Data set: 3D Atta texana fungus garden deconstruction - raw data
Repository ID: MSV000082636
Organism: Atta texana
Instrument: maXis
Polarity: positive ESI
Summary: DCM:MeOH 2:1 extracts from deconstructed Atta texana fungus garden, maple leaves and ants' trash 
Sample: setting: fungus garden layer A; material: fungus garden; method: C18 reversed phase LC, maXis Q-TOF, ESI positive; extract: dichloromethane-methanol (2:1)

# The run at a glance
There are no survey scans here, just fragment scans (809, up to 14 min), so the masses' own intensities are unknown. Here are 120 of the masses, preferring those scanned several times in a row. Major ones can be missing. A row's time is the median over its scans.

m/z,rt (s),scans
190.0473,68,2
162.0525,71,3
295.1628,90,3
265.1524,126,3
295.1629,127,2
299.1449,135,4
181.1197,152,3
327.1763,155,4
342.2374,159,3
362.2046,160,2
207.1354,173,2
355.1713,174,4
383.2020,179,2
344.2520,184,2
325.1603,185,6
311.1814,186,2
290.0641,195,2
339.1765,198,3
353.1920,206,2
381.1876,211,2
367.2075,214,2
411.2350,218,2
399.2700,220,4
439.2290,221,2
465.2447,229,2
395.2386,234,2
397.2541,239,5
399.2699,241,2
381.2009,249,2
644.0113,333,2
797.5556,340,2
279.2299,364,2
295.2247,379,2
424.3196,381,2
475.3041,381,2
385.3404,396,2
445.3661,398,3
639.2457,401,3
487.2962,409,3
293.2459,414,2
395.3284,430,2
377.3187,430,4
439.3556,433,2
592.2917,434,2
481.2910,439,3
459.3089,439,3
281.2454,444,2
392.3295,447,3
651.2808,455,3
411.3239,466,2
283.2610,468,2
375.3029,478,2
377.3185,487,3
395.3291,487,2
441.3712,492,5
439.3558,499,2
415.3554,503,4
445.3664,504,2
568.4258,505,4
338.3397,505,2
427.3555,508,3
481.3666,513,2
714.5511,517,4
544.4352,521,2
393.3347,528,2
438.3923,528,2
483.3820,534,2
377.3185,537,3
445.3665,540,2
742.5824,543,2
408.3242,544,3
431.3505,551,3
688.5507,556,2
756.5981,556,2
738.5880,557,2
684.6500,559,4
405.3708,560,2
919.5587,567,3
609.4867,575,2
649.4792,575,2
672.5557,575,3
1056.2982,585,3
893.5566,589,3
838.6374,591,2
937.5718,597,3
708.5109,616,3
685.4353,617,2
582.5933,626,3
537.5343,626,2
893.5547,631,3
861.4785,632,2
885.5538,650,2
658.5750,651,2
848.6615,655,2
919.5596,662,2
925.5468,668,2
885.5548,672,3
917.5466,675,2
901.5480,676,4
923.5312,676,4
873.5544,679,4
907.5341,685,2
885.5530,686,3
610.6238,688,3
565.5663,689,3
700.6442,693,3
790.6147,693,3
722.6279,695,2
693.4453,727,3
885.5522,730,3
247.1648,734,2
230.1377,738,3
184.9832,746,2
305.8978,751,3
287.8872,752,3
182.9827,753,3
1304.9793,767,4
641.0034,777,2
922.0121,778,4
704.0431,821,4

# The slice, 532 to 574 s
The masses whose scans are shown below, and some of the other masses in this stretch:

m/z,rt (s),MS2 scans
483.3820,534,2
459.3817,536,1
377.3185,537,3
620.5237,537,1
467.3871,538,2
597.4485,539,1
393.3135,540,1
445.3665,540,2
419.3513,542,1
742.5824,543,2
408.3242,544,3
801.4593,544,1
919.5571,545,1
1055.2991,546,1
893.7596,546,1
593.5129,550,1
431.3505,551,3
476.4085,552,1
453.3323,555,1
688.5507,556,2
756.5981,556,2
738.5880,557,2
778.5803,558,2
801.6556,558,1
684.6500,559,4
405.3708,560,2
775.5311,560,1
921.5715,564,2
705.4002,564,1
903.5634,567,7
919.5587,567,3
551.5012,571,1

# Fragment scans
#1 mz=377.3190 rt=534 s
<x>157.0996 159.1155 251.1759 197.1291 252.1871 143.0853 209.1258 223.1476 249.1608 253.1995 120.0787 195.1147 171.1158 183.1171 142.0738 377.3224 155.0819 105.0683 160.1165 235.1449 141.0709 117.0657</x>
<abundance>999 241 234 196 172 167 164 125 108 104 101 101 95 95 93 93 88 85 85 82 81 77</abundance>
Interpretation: Best ion formula, uncertain: C28H41+. This scan alone may not settle the call. Much of the strong signal is not assigned to this ion.

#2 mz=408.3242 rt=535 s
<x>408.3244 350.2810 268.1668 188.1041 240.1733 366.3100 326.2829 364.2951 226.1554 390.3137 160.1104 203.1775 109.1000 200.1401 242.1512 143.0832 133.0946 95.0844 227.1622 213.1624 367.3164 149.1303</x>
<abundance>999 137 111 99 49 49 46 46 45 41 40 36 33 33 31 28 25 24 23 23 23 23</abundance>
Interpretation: Neutral losses: H2O to 390.3137. Tentative formulas, best first: C21H47NO4P+ 0.74. Under C21H47NO4P+: fragments: 390.3137 C21H45NO3P+, 350.2810 C18H41NO3P+, 268.1668 C11H27NO4P+, 242.1512 C9H25NO4P+, 240.1733 C10H27NO3P+, 226.1554 C9H25NO3P+.

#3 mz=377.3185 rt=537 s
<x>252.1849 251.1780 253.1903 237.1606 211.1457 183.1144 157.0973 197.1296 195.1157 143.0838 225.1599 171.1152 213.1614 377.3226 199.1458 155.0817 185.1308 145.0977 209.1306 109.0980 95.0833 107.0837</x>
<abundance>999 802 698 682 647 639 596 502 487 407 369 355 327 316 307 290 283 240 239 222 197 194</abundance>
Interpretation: Best ion formula, uncertain: C28H41+. This scan alone may not settle the call. Much of the strong signal is not assigned to this ion.

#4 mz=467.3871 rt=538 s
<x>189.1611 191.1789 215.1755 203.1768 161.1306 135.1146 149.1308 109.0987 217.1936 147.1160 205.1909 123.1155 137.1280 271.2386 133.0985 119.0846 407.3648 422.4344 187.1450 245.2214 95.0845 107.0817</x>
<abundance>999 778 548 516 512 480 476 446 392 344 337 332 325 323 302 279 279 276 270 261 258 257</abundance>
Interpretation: Composition C32H51O2+; not identified further. This scan alone may not settle the call. Much of the strong signal is not assigned to this ion.

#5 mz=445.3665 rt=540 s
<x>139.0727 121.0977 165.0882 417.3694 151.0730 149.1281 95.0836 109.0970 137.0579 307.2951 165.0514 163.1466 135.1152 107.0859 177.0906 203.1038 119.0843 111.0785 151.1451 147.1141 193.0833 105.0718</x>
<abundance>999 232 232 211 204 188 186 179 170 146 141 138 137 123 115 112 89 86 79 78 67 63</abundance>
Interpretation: Composition C29H49O3+; not identified further. This scan alone may not settle the call.

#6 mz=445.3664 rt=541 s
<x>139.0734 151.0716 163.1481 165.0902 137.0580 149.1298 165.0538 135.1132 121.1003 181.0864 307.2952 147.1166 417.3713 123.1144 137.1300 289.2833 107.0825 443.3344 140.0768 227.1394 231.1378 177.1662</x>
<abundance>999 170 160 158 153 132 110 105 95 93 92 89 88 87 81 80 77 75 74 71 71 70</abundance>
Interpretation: Best ion formula, uncertain: C29H49O3+. This scan alone may not settle the call. Much of the strong signal is not assigned to this ion.

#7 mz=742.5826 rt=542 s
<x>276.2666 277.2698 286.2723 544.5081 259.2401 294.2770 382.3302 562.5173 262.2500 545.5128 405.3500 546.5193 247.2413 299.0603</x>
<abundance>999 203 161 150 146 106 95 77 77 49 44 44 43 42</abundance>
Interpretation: Best ion formula, uncertain: C42H80NO9+. This scan alone may not settle the call.

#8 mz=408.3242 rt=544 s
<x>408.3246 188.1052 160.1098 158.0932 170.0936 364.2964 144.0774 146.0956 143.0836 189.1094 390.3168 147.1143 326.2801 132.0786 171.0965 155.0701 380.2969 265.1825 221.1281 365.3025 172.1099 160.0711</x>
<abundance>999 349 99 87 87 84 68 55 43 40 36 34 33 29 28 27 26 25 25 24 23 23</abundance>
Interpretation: Low-mass fragments fit 155.0701 C8H11O3+, 146.0956 C10H12N+.

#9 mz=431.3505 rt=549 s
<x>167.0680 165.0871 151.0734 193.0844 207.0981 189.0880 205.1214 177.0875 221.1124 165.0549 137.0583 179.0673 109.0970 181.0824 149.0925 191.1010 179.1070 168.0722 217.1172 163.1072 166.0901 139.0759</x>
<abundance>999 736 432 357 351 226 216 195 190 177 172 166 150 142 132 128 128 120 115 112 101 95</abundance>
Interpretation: Best ion formula, uncertain: C28H47O3+. This scan alone may not settle the call. Much of the strong signal is not assigned to this ion.

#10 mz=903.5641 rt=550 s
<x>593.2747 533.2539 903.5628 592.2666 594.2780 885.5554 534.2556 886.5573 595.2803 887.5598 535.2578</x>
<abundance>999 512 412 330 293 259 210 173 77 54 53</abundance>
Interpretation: Best ion formula, uncertain: C55H75N4O7+. (p = 0.63).
Annotated peaks:
m/z 903.5628 C55H75N4O7+ (precursor)
m/z 886.5573 C55H74N4O6+•
m/z 885.5554 C55H73N4O6+ loss of H2O
m/z 593.2747 C35H37N4O5+
m/z 592.2666 C37H38NO6+

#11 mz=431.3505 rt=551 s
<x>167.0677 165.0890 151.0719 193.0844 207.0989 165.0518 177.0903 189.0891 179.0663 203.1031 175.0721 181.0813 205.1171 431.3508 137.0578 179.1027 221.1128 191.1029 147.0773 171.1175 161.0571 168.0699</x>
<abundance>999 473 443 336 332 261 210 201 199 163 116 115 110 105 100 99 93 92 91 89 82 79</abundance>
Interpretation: Best ion formula, uncertain: C28H47O3+. Possibly formed in the source. Much of the strong signal is not assigned to this ion.

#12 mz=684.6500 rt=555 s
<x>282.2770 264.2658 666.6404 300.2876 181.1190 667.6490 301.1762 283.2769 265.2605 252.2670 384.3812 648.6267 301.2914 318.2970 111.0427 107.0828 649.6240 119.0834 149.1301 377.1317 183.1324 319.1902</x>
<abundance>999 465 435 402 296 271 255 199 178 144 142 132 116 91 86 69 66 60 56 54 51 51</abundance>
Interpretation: Composition C42H86NO5+; not identified further. This scan alone may not settle the call.

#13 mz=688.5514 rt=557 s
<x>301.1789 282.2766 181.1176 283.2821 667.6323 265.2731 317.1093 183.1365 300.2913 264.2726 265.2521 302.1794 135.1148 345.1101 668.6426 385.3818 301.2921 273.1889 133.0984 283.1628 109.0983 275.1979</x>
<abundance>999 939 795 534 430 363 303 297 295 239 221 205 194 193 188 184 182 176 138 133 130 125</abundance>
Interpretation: Best ion formula, uncertain: C42H74NO6+. This scan alone may not settle the call. Much of the strong signal is not assigned to this ion.

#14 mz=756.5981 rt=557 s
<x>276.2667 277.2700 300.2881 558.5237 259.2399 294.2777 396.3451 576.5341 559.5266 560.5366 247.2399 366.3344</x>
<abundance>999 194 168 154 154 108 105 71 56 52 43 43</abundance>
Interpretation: Composition C43H82NO9+; not identified further. This ion alone may not settle the call.

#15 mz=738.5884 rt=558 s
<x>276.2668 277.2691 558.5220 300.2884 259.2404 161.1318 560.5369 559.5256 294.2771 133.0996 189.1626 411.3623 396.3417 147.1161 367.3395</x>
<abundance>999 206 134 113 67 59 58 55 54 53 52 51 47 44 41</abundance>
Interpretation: Composition C43H80NO8+; not identified further. This scan alone may not settle the call.

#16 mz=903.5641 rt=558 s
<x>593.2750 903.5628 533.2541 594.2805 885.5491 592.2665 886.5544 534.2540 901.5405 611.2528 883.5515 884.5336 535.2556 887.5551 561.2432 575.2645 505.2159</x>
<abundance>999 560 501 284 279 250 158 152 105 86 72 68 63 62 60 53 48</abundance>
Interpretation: Best ion formula, uncertain: C55H75N4O7+. (p = 0.63).
Annotated peaks:
m/z 903.5628 C55H75N4O7+ (precursor)
m/z 885.5491 C55H73N4O6+ loss of H2O
m/z 593.2750 C35H37N4O5+
m/z 592.2665 C37H38NO6+
m/z 575.2645 C35H35N4O4+

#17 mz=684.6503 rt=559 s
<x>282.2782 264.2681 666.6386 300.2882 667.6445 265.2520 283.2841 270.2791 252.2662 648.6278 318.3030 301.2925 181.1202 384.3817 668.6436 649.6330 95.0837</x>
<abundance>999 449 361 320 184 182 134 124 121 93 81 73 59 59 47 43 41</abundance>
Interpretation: Tentatively the lipid Cer 42:0;O4 (C42H85NO5, [M+H]+). (p = 0.53).
Annotated peaks:
m/z 666.6386 C42H84NO4+ loss of H2O
m/z 648.6278 C42H82NO3+ loss of 2 H2O
m/z 384.3817 C24H50NO2+
m/z 300.2882 C18H38NO2+
m/z 282.2782 C18H36NO+
m/z 270.2791 C17H36NO+
m/z 265.2520 C18H33O+
m/z 264.2681 C18H34N+

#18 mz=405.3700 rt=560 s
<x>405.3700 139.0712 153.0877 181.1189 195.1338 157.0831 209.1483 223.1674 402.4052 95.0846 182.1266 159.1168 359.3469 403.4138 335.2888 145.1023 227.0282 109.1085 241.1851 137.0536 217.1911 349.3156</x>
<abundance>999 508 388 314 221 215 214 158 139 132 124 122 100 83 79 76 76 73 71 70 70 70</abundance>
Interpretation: Low-mass fragments fit 159.1168 C12H15+.

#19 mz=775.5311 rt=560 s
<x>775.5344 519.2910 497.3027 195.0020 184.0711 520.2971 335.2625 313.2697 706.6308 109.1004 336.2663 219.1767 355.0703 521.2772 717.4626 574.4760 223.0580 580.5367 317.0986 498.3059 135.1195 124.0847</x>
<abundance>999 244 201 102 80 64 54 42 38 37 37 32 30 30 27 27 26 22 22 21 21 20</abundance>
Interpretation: Low-mass fragments fit 109.1004 C8H13+.

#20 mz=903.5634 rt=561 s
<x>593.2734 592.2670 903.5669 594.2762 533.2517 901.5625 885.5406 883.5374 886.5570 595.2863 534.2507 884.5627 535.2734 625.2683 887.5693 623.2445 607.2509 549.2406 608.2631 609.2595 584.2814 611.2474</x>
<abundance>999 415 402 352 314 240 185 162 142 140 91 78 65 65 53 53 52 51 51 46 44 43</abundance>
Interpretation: Best ion formula, uncertain: C55H75N4O7+. (p = 0.63).
Annotated peaks:
m/z 886.5570 C55H74N4O6+•
m/z 625.2683 C35H37N4O7+
m/z 611.2474 C34H35N4O7+
m/z 609.2595 C36H37N2O7+
m/z 608.2631 C37H38NO7+
m/z 593.2734 C35H37N4O5+
m/z 592.2670 C37H38NO6+
m/z 584.2814 C39H38NO4+
m/z 549.2406 C34H33N2O5+

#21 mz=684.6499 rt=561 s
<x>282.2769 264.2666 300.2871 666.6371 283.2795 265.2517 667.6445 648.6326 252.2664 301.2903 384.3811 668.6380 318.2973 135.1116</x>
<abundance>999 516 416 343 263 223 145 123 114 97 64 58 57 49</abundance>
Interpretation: Composition C42H86NO5+; not identified further. This scan alone may not settle the call.

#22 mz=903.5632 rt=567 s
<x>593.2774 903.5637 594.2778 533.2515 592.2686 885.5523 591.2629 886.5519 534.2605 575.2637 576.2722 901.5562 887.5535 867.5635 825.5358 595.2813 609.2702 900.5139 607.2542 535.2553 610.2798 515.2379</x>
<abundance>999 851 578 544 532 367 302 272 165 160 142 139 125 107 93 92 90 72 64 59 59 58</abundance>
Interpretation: Best ion formula, uncertain: C55H75N4O7+. (p = 0.63).
Annotated peaks:
m/z 903.5637 C55H75N4O7+ (precursor)
m/z 885.5523 C55H73N4O6+ loss of H2O
m/z 610.2798 C37H40NO7+
m/z 609.2702 C35H37N4O6+
m/z 607.2542 C35H35N4O6+
m/z 593.2774 C35H37N4O5+
m/z 592.2686 C37H38NO6+
m/z 591.2629 C37H37NO6+•
m/z 575.2637 C35H35N4O4+
m/z 534.2605 C30H36N3O6+

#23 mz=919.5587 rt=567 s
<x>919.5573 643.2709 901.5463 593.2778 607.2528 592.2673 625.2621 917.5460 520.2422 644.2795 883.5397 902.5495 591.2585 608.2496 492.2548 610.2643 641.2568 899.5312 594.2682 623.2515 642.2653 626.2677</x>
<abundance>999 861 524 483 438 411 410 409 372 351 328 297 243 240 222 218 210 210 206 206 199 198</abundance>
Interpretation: C55H75N4O8+; most likely C55H74N4O8 as [M+H]+. No structure assigned. This scan alone may not settle the call. (p = 0.72).
Annotated peaks:
m/z 919.5573 C55H75N4O8+ (precursor)
m/z 901.5463 C55H73N4O7+ loss of H2O
m/z 883.5397 C55H71N4O6+ loss of 2 H2O
m/z 644.2795 C41H40O7+•
m/z 642.2653 C35H38N4O8+•
m/z 641.2568 C35H37N4O8+
m/z 625.2621 C35H37N4O7+
m/z 623.2515 C35H35N4O7+
m/z 610.2643 C36H38N2O7+•
m/z 608.2496 C36H36N2O7+•
m/z 607.2528 C35H35N4O6+
m/z 594.2682 C31H38N4O8+•
m/z 593.2778 C35H37N4O5+
m/z 591.2585 C35H35N4O5+
m/z 520.2422 C29H34N3O6+
m/z 492.2548 C33H34NO3+

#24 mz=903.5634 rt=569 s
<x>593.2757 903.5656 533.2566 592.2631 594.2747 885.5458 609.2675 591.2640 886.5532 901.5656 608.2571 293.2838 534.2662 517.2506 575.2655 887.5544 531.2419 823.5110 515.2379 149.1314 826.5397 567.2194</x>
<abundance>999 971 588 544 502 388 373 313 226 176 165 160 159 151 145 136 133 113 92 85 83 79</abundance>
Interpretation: C55H75N4O7+; most likely C55H74N4O7 as [M+H]+. No structure assigned. (p = 0.87). Likely class: Tetrapyrroles and derivatives.
Annotated peaks:
m/z 903.5656 C55H75N4O7+ (precursor)
m/z 609.2675 C35H37N4O6+
m/z 594.2747 C36H38N2O6+•
m/z 593.2757 C35H37N4O5+
m/z 591.2640 C37H37NO6+•
m/z 575.2655 C35H35N4O4+
m/z 534.2662 C35H36NO4+
m/z 533.2566 C33H33N4O3+
m/z 531.2419 C35H33NO4+•
m/z 517.2506 C34H33N2O3+
m/z 293.2838 C20H37O+
m/z 149.1314 C11H17+

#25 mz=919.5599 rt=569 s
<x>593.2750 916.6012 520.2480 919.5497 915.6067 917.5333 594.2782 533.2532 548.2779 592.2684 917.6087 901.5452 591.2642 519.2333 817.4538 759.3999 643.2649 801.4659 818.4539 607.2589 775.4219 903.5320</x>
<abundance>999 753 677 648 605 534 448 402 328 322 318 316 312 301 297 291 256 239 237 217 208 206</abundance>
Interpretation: C55H75N4O8+; most likely C55H74N4O8 as [M+H]+. No structure assigned. This scan alone may not settle the call. (p = 0.71).
Annotated peaks:
m/z 919.5497 C55H75N4O8+ (precursor)
m/z 901.5452 C55H73N4O7+ loss of H2O
m/z 817.4538 C49H61N4O7+
m/z 801.4659 C54H61N2O4+
m/z 775.4219 C49H59O8+
m/z 759.3999 C47H55N2O7+
m/z 607.2589 C37H37NO7+•
m/z 593.2750 C35H37N4O5+
m/z 592.2684 C37H38NO6+
m/z 591.2642 C37H37NO6+•
m/z 520.2480 C34H34NO4+
m/z 519.2333 C29H33N3O6+•

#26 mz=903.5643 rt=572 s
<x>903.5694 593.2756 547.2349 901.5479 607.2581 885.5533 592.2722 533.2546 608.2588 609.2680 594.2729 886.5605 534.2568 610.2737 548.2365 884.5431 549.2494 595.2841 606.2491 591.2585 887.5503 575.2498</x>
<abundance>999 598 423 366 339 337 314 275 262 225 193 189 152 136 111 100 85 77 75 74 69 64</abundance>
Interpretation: Neutral losses: H2O to 885.5533.

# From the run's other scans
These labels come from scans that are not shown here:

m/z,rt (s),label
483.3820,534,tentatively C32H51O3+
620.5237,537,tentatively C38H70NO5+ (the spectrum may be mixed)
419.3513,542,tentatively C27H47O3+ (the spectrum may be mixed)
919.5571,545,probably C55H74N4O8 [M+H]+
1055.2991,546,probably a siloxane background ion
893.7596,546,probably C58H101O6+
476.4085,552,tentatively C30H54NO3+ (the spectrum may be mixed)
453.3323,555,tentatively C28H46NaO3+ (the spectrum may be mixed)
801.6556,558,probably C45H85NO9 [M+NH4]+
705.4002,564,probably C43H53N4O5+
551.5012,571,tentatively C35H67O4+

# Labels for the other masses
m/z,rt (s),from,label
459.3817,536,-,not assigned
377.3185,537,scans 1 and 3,tentatively C28H41+ (the spectrum may be mixed)
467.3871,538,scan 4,probably C32H51O2+ (the spectrum may be mixed)
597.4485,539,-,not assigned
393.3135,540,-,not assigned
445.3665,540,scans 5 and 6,probably C29H49O3+
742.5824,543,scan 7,tentatively C42H80NO9+
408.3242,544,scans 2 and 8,not assigned
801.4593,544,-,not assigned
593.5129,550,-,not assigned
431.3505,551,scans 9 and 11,tentatively C28H47O3+ (the spectrum may be mixed)
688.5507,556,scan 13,tentatively C42H74NO6+ (the spectrum may be mixed)
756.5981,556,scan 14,probably C43H82NO9+
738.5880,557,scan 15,probably C43H80NO8+
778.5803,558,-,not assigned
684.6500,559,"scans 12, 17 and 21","tentatively Cer 42:0;O4, C42H85NO5 [M+H]+"
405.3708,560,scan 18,not assigned
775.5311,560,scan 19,not assigned
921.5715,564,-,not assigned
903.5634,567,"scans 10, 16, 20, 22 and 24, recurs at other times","probably C55H74N4O7 [M+H]+ (perhaps background, or a peak's tail)"
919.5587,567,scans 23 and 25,probably C55H74N4O8 [M+H]+